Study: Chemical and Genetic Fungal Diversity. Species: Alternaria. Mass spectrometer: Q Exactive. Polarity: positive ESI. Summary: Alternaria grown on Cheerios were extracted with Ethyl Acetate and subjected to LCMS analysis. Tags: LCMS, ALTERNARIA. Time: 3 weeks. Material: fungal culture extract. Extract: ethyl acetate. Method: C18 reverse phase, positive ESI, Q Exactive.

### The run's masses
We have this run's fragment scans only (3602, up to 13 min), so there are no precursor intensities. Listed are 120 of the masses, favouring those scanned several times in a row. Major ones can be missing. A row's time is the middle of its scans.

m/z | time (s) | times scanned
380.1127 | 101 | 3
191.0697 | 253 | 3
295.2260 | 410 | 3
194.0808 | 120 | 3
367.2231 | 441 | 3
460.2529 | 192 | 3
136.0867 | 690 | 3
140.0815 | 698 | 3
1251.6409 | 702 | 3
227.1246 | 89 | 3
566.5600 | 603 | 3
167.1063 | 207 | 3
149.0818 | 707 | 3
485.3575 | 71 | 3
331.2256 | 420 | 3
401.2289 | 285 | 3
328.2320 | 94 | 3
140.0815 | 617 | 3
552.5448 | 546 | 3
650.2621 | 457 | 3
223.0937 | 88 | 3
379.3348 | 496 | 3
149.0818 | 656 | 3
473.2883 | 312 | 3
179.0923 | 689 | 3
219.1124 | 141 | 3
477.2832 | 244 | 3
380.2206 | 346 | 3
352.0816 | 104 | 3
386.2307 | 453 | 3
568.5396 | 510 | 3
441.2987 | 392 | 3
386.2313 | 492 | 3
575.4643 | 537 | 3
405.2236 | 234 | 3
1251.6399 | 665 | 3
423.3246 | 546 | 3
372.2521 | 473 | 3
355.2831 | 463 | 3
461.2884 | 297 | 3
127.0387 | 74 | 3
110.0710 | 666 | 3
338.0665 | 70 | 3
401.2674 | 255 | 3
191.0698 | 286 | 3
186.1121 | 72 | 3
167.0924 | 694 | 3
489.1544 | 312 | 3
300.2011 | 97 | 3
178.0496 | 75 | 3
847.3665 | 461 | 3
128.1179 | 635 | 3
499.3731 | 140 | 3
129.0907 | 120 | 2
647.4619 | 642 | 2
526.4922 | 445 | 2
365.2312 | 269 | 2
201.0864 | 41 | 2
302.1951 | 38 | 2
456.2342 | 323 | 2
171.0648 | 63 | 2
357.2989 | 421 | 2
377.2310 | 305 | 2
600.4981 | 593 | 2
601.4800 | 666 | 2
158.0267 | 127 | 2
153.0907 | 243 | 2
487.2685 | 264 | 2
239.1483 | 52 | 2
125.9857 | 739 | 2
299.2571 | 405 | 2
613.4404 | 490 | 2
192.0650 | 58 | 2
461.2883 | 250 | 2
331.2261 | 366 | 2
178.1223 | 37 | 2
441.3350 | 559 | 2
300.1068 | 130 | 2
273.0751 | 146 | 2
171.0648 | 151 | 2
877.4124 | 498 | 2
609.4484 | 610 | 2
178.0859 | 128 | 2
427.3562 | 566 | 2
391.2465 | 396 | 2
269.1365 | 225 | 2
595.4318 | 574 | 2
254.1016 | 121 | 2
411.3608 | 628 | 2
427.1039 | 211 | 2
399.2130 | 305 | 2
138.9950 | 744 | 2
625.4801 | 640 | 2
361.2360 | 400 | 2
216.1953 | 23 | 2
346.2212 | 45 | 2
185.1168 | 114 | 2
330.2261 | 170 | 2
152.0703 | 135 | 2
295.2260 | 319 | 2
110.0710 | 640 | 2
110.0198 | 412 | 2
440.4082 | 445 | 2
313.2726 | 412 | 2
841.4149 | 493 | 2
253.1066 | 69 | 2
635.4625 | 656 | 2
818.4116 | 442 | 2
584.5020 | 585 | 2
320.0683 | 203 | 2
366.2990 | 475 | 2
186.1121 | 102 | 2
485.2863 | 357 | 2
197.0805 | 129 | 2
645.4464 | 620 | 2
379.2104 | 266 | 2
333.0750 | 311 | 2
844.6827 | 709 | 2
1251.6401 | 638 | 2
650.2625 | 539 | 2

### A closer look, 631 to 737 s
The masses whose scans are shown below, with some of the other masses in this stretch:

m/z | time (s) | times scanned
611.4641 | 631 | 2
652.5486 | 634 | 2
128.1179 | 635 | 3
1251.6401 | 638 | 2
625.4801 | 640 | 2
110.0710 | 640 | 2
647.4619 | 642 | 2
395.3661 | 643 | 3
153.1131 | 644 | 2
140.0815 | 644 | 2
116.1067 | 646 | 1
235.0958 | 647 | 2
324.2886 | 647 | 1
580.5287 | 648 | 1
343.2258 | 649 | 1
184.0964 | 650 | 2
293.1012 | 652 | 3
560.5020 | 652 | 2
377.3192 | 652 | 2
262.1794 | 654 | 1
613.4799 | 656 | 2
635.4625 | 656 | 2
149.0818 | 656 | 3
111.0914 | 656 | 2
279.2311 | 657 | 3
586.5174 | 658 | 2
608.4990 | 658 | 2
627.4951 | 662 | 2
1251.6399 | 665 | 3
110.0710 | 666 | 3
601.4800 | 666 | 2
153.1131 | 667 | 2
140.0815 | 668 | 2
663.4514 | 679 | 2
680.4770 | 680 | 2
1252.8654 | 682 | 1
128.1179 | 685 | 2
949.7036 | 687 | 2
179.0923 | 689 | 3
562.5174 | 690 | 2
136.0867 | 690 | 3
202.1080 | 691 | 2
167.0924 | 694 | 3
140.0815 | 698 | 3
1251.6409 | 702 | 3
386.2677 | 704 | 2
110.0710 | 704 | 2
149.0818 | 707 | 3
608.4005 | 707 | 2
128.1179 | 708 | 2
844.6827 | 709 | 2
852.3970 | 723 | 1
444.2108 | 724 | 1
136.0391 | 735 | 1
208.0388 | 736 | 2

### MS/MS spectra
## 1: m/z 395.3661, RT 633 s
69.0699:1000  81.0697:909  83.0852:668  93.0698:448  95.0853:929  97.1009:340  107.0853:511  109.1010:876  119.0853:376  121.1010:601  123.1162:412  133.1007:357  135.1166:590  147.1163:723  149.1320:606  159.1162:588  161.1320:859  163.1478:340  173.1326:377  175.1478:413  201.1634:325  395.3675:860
Ion formula C29H47+; adduct and structure open. Estimated probability 0.97. Likely class: Steroids and steroid derivatives.
Peak formulas, by exact mass: 69.0699 C5H9+; 81.0697 C6H9+; 83.0852 C6H11+; 93.0698 C7H9+; 95.0853 C7H11+; 97.1009 C7H13+; 107.0853 C8H11+; 109.1010 C8H13+; 119.0853 C9H11+; 123.1162 C9H15+; 133.1007 C10H13+; 135.1166 C10H15+; 147.1163 C11H15+; 149.1320 C11H17+; 159.1162 C12H15+; 161.1320 C12H17+; 163.1478 C12H19+; 173.1326 C13H17+; 175.1478 C13H19+; 201.1634 C15H21+; 395.3675 C29H47+ (precursor)

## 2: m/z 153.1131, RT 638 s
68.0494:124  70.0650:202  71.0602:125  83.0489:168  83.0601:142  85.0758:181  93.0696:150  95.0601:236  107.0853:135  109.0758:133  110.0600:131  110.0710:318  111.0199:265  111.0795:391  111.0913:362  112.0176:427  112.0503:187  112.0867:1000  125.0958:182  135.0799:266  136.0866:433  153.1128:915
Ion formula C7H13N4+; adduct and structure open. Estimated probability 0.97.
Peak formulas, by exact mass: 68.0494 C4H6N+ loss of C3H7N3; 70.0650 C4H8N+ loss of C3H5N3; 71.0602 C3H7N2+ loss of C4H6N2; 83.0601 C4H7N2+ loss of C3H6N2; 85.0758 C4H9N2+ loss of C3H4N2; 95.0601 C5H7N2+ loss of C2H6N2; 109.0758 C6H9N2+ loss of CH4N2; 110.0710 C5H8N3+ loss of C2H5N; 111.0913 C6H11N2+ loss of CH2N2; 112.0867 C5H10N3+ loss of C2H3N; 136.0866 C7H10N3+ loss of NH3; 153.1128 C7H13N4+ (precursor)

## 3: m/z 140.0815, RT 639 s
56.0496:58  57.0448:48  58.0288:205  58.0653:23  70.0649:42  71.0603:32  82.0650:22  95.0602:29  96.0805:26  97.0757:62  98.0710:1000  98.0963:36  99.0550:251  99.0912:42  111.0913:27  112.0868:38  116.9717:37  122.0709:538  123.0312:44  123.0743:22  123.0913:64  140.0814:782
Ion formula C6H10N3O+; adduct and structure open. Estimated probability 0.99.
Peak formulas, by exact mass: 56.0496 C3H6N+ loss of C3H4N2O; 57.0448 C2H5N2+ loss of C4H5NO; 58.0288 C2H4NO+ loss of C4H6N2; 70.0649 C4H8N+ loss of C2H2N2O; 97.0757 C5H9N2+ loss of HNCO; 98.0710 C4H8N3+ loss of C2H2O; 99.0550 C4H7N2O+ loss of C2H3N; 122.0709 C6H8N3+ loss of H2O; 140.0814 C6H10N3O+ (precursor)

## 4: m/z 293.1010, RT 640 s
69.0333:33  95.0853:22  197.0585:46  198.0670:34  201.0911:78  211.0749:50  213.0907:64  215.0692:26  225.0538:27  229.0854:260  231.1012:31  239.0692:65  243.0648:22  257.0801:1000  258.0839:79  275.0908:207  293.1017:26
C15H16O6, seen as [M+H]+. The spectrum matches Altenuene, COc1cc(O)c2c(c1)C1=CC(O)C(O)CC1(C)OC2=O (MSI level 2). Class: Benzopyrans.
Peak formulas, by exact mass: 69.0333 C4H5O+; 197.0585 C13H9O2+; 201.0911 C13H13O2+ loss of C2H4O4; 211.0749 C14H11O2+; 213.0907 C14H13O2+ loss of CH4O4; 215.0692 C13H11O3+ loss of C2H6O3; 225.0538 C14H9O3+; 229.0854 C14H13O3+ loss of CH2O2 + H2O; 231.1012 C14H15O3+ loss of CH2O3; 239.0692 C15H11O3+ loss of 3 H2O; 257.0801 C15H13O4+ loss of 2 H2O; 275.0908 C15H15O5+ loss of H2O; 293.1017 C15H17O6+ (precursor)

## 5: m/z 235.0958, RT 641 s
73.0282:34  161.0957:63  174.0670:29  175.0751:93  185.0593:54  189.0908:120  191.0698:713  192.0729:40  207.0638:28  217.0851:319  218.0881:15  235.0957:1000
Ion formula C13H15O4+; adduct and structure open. Estimated probability 1.00.
Peak formulas, by exact mass: 73.0282 C3H5O2+; 161.0957 C11H13O+ loss of C2H2O3; 175.0751 C11H11O2+ loss of C2H4O2; 185.0593 C12H9O2+; 189.0908 C12H13O2+ loss of CH2O2; 191.0698 C11H11O3+ loss of C2H4O; 217.0851 C13H13O3+ loss of H2O; 235.0957 C13H15O4+ (precursor)

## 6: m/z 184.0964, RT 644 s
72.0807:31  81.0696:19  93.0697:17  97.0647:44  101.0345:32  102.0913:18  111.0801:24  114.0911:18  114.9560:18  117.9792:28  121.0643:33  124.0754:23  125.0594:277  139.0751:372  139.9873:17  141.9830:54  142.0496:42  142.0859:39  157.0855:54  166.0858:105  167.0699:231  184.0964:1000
Ion formula C9H14NO3+; adduct and structure open. Estimated probability 0.99.
Peak formulas, by exact mass: 72.0807 C4H10N+; 81.0696 C6H9+; 93.0697 C7H9+ loss of C2H5NO3; 97.0647 C6H9O+ loss of C3H5NO2; 102.0913 C5H12NO+ loss of C4H2O2; 111.0801 C7H11O+ loss of C2H3NO2; 114.0911 C6H12NO+ loss of C3H2O2; 121.0643 C8H9O+ loss of CH5NO2; 124.0754 C7H10NO+ loss of C2H4O2; 125.0594 C7H9O2+ loss of C2H5NO; 139.0751 C8H11O2+ loss of CH3NO; 142.0496 C6H8NO3+ loss of C3H6; 142.0859 C7H12NO2+ loss of C2H2O; 157.0855 C8H13O3+ loss of HCN; 166.0858 C9H12NO2+ loss of H2O; 167.0699 C9H11O3+ loss of NH3; 184.0964 C9H14NO3+ (precursor)
Structure candidates for C9H13NO3 [M+H]+, most likely first: 10% 3-Aipta, CC(=O)C1=C(O)C(C(C)C)NC1=O; 90% none of these

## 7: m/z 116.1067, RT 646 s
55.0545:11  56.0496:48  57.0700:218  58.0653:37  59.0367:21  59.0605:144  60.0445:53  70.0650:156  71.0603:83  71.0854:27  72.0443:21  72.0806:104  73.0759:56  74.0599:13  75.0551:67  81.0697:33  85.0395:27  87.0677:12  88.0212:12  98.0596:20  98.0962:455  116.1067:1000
Ion formula C6H14NO+; adduct and structure open. Estimated probability 1.00.
Peak formulas, by exact mass: 56.0496 C3H6N+ loss of C3H8O; 57.0700 C4H9+ loss of C2H5NO; 58.0653 C3H8N+ loss of C3H6O; 60.0445 C2H6NO+ loss of C4H8; 70.0650 C4H8N+ loss of C2H6O; 71.0854 C5H11+ loss of CH3NO; 72.0443 C3H6NO+ loss of C3H8; 72.0806 C4H10N+ loss of C2H4O; 81.0697 C6H9+ loss of H2O + NH3; 98.0962 C6H12N+ loss of H2O; 116.1067 C6H14NO+ (precursor)

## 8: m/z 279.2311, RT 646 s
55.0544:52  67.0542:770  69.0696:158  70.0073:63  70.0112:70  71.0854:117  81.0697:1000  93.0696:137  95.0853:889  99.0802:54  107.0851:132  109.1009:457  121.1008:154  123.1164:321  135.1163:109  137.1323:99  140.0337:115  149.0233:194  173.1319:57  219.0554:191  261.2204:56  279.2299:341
Ion formula C18H31O2+; adduct and structure open. Estimated probability 1.00.
Peak formulas, by exact mass: 55.0544 C4H7+; 67.0542 C5H7+; 69.0696 C5H9+; 71.0854 C5H11+; 81.0697 C6H9+; 93.0696 C7H9+; 95.0853 C7H11+; 99.0802 C6H11O+; 107.0851 C8H11+; 109.1009 C8H13+; 123.1164 C9H15+; 135.1163 C10H15+; 137.1323 C10H17+; 261.2204 C18H29O+ loss of H2O; 279.2299 C18H31O2+ (precursor)

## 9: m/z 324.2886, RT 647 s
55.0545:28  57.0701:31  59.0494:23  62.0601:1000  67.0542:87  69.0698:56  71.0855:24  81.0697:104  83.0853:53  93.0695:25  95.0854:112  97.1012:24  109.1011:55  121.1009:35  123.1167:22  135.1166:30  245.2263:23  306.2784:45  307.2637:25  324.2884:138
Ion formula C20H38NO2+; adduct and structure open. Estimated probability 1.00. Likely class: Organonitrogen compounds.
Peak formulas, by exact mass: 62.0601 C2H8NO+; 67.0542 C5H7+; 69.0698 C5H9+; 81.0697 C6H9+; 83.0853 C6H11+; 95.0854 C7H11+; 109.1011 C8H13+; 306.2784 C20H36NO+ loss of H2O; 324.2884 C20H38NO2+ (precursor)

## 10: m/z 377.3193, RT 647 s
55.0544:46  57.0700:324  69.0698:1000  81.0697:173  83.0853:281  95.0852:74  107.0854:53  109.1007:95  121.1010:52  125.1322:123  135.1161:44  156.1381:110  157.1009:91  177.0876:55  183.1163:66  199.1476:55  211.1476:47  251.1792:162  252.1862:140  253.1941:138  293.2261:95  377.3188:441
Ion formula C28H41+; adduct and structure open. Estimated probability 1.00. Likely class: Steroids and steroid derivatives.
Peak formulas, by exact mass: 55.0544 C4H7+; 57.0700 C4H9+; 69.0698 C5H9+; 81.0697 C6H9+; 83.0853 C6H11+; 95.0852 C7H11+; 107.0854 C8H11+; 109.1007 C8H13+; 125.1322 C9H17+; 135.1161 C10H15+; 157.1009 C12H13+; 183.1163 C14H15+; 199.1476 C15H19+; 211.1476 C16H19+; 251.1792 C19H23+; 252.1862 C19H24+•; 253.1941 C19H25+; 293.2261 C22H29+ loss of C6H12; 377.3188 C28H41+ (precursor)

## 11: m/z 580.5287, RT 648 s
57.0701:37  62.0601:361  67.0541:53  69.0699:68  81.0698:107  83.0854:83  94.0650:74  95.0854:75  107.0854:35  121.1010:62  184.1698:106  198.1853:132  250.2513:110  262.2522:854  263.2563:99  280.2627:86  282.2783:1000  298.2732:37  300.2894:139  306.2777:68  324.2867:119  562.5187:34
Ion C36H70NO4+, likely [M+H]+ of C36H69NO4; structure open. Estimated probability 0.99.
Peak formulas, by exact mass: 62.0601 C2H8NO+; 67.0541 C5H7+; 69.0699 C5H9+; 81.0698 C6H9+; 83.0854 C6H11+; 94.0650 C6H8N+; 95.0854 C7H11+; 184.1698 C11H22NO+; 198.1853 C12H24NO+; 250.2513 C17H32N+; 262.2522 C18H32N+; 280.2627 C18H34NO+; 282.2783 C18H36NO+; 300.2894 C18H38NO2+; 306.2777 C20H36NO+

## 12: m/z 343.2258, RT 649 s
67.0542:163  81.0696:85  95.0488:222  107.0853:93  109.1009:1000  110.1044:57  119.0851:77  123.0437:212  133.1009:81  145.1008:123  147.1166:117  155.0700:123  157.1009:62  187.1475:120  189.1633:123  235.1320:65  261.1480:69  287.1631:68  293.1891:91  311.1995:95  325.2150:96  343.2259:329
Ion formula C22H31O3+; adduct and structure open. Estimated probability 1.00.
Peak formulas, by exact mass: 67.0542 C5H7+; 81.0696 C6H9+; 95.0488 C6H7O+; 107.0853 C8H11+; 109.1009 C8H13+; 119.0851 C9H11+; 123.0437 C7H7O2+; 133.1009 C10H13+; 145.1008 C11H13+; 147.1166 C11H15+; 155.0700 C8H11O3+; 157.1009 C12H13+; 187.1475 C14H19+; 189.1633 C14H21+; 235.1320 C14H19O3+; 261.1480 C16H21O3+ loss of C6H10; 287.1631 C18H23O3+ loss of C4H8; 293.1891 C21H25O+; 311.1995 C21H27O2+ loss of CH4O; 325.2150 C22H29O2+ loss of H2O; 343.2259 C22H31O3+ (precursor)

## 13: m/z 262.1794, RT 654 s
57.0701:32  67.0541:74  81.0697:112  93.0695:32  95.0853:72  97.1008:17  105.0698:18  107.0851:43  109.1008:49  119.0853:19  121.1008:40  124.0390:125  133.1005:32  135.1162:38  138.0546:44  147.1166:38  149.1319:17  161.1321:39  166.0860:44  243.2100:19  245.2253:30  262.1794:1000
Ion formula C16H24NO2+; adduct and structure open. Estimated probability 0.99.
Peak formulas, by exact mass: 57.0701 C4H9+; 67.0541 C5H7+; 81.0697 C6H9+; 93.0695 C7H9+; 95.0853 C7H11+; 97.1008 C7H13+; 105.0698 C8H9+; 107.0851 C8H11+; 109.1008 C8H13+; 119.0853 C9H11+; 124.0390 C6H6NO2+; 133.1005 C10H13+; 135.1162 C10H15+; 138.0546 C7H8NO2+; 147.1166 C11H15+; 149.1319 C11H17+; 161.1321 C12H17+; 166.0860 C9H12NO2+ loss of C7H12; 262.1794 C16H24NO2+ (precursor)

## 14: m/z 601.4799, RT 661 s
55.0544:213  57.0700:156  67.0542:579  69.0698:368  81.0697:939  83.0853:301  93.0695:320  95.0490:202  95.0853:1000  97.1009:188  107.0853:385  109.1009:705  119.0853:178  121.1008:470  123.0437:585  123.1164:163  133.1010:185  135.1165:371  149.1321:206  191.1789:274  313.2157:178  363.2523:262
Tentative composition C38H65O5+. Estimated probability 0.78.
Peak formulas, by exact mass: 55.0544 C4H7+; 57.0700 C4H9+; 67.0542 C5H7+; 69.0698 C5H9+; 81.0697 C6H9+; 83.0853 C6H11+; 93.0695 C7H9+; 95.0490 C6H7O+; 95.0853 C7H11+; 97.1009 C7H13+; 107.0853 C8H11+; 109.1009 C8H13+; 119.0853 C9H11+; 123.0437 C7H7O2+; 123.1164 C9H15+; 133.1010 C10H13+; 135.1165 C10H15+; 149.1321 C11H17+; 191.1789 C14H23+; 313.2157 C21H29O2+; 363.2523 C22H35O4+

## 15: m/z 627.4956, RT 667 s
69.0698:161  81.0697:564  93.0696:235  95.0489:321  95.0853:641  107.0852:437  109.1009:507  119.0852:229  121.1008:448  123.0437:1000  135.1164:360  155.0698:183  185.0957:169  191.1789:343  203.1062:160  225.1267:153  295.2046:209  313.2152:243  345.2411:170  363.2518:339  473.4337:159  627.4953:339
Formula only (level 4): ion C40H67O5+; adduct uncertain.
Peak formulas, by exact mass: 69.0698 C5H9+; 81.0697 C6H9+; 93.0696 C7H9+; 95.0489 C6H7O+; 95.0853 C7H11+; 107.0852 C8H11+; 109.1009 C8H13+; 119.0852 C9H11+; 123.0437 C7H7O2+; 135.1164 C10H15+; 155.0698 C8H11O3+; 185.0957 C13H13O+; 191.1789 C14H23+; 203.1062 C13H15O2+; 225.1267 C16H17O+; 295.2046 C21H27O+; 313.2152 C21H29O2+; 345.2411 C22H33O3+; 363.2518 C22H35O4+; 473.4337 C32H57O2+; 627.4953 C40H67O5+ (precursor)

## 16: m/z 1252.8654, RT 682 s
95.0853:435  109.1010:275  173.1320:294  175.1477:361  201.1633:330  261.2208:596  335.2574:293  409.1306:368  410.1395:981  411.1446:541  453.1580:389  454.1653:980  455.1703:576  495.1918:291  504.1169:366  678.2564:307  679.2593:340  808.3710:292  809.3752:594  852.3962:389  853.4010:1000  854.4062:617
Low-mass fragments fit 173.1320 C13H17+, 109.1010 C8H13+, 95.0853 C7H11+.

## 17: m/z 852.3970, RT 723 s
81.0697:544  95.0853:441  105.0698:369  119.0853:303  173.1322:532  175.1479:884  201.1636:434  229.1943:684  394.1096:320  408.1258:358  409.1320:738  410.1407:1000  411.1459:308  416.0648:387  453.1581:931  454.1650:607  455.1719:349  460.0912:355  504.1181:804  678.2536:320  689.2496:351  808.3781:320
Low-mass fragments fit 173.1322 C13H17+, 119.0853 C9H11+, 105.0698 C8H9+, 95.0853 C7H11+, 81.0697 C6H9+.

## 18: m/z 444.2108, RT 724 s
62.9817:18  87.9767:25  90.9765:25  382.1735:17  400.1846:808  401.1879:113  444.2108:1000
Candidate ion formulas, none certain: C19H36NNaO7P+ 0.22.

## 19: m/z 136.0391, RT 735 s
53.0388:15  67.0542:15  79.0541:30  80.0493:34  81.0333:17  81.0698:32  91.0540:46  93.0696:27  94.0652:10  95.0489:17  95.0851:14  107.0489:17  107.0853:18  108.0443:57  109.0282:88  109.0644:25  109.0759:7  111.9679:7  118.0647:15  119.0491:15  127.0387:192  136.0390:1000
Ion formula C7H6NO2+; adduct and structure open.

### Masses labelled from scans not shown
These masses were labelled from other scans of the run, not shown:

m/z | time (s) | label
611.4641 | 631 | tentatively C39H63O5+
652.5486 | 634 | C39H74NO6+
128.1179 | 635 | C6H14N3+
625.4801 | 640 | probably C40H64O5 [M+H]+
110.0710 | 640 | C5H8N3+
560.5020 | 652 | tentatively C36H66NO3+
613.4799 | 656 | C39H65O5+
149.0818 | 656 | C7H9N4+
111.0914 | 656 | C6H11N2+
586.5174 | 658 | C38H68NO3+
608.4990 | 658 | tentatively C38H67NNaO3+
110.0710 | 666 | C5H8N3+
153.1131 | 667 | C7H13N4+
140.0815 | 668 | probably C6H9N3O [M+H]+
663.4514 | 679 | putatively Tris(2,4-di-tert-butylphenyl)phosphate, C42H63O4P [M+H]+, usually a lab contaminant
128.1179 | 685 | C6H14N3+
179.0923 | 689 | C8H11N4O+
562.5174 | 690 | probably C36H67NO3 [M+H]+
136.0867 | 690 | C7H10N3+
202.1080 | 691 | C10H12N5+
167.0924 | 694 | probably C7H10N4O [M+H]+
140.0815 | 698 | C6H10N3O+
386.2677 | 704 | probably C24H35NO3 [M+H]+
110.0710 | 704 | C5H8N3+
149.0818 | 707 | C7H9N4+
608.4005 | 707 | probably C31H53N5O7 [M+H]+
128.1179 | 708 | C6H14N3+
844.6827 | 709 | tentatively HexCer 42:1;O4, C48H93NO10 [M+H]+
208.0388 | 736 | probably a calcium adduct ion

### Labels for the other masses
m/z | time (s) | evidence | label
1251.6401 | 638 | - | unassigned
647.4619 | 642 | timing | probably [M+Na]+ of the molecule that gives 625.4801 (C40H64O5)
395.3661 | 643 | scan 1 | C29H47+
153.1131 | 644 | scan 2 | C7H13N4+
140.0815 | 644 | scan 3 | C6H10N3O+
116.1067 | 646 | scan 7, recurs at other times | C6H14NO+ (perhaps background, or a peak's tail)
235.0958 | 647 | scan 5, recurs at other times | C13H15O4+ (perhaps background, or a peak's tail)
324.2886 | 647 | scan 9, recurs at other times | C20H38NO2+ (perhaps background, or a peak's tail)
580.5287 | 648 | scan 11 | probably C36H69NO4 [M+H]+
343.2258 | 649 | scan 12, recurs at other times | C22H31O3+ (perhaps background, or a peak's tail)
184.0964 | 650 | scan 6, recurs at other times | C9H14NO3+ (perhaps background, or a peak's tail)
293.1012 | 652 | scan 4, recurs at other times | putatively Altenuene, C15H16O6 [M+H]+ (perhaps background, or a peak's tail)
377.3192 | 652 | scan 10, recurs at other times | C28H41+ (perhaps background, or a peak's tail)
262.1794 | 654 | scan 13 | C16H24NO2+
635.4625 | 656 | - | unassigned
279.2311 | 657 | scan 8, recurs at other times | C18H31O2+ (perhaps background, or a peak's tail)
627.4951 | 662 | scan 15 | C40H67O5+
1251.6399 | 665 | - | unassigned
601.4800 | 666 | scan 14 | tentatively C38H65O5+
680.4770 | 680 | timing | probably [M+NH4]+ of the molecule that gives 663.4514 (putatively Tris(2,4-di-tert-butylphenyl)phosphate), usually a lab contaminant
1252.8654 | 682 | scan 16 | unassigned
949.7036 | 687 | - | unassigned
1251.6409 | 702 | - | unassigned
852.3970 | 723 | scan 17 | unassigned
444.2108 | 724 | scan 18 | unassigned
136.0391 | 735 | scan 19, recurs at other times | probably C7H6NO2+ (perhaps background, or a peak's tail)

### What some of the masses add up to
- At 640 s, 2 masses probably come from one molecule, C40H64O5: 625.4801 [M+H]+ and 647.4619 [M+Na]+.
- At 679 s, 2 masses probably come from one molecule, putatively Tris(2,4-di-tert-butylphenyl)phosphate (C42H63O4P), usually a lab contaminant: 663.4514 [M+H]+ and 680.4770 [M+NH4]+.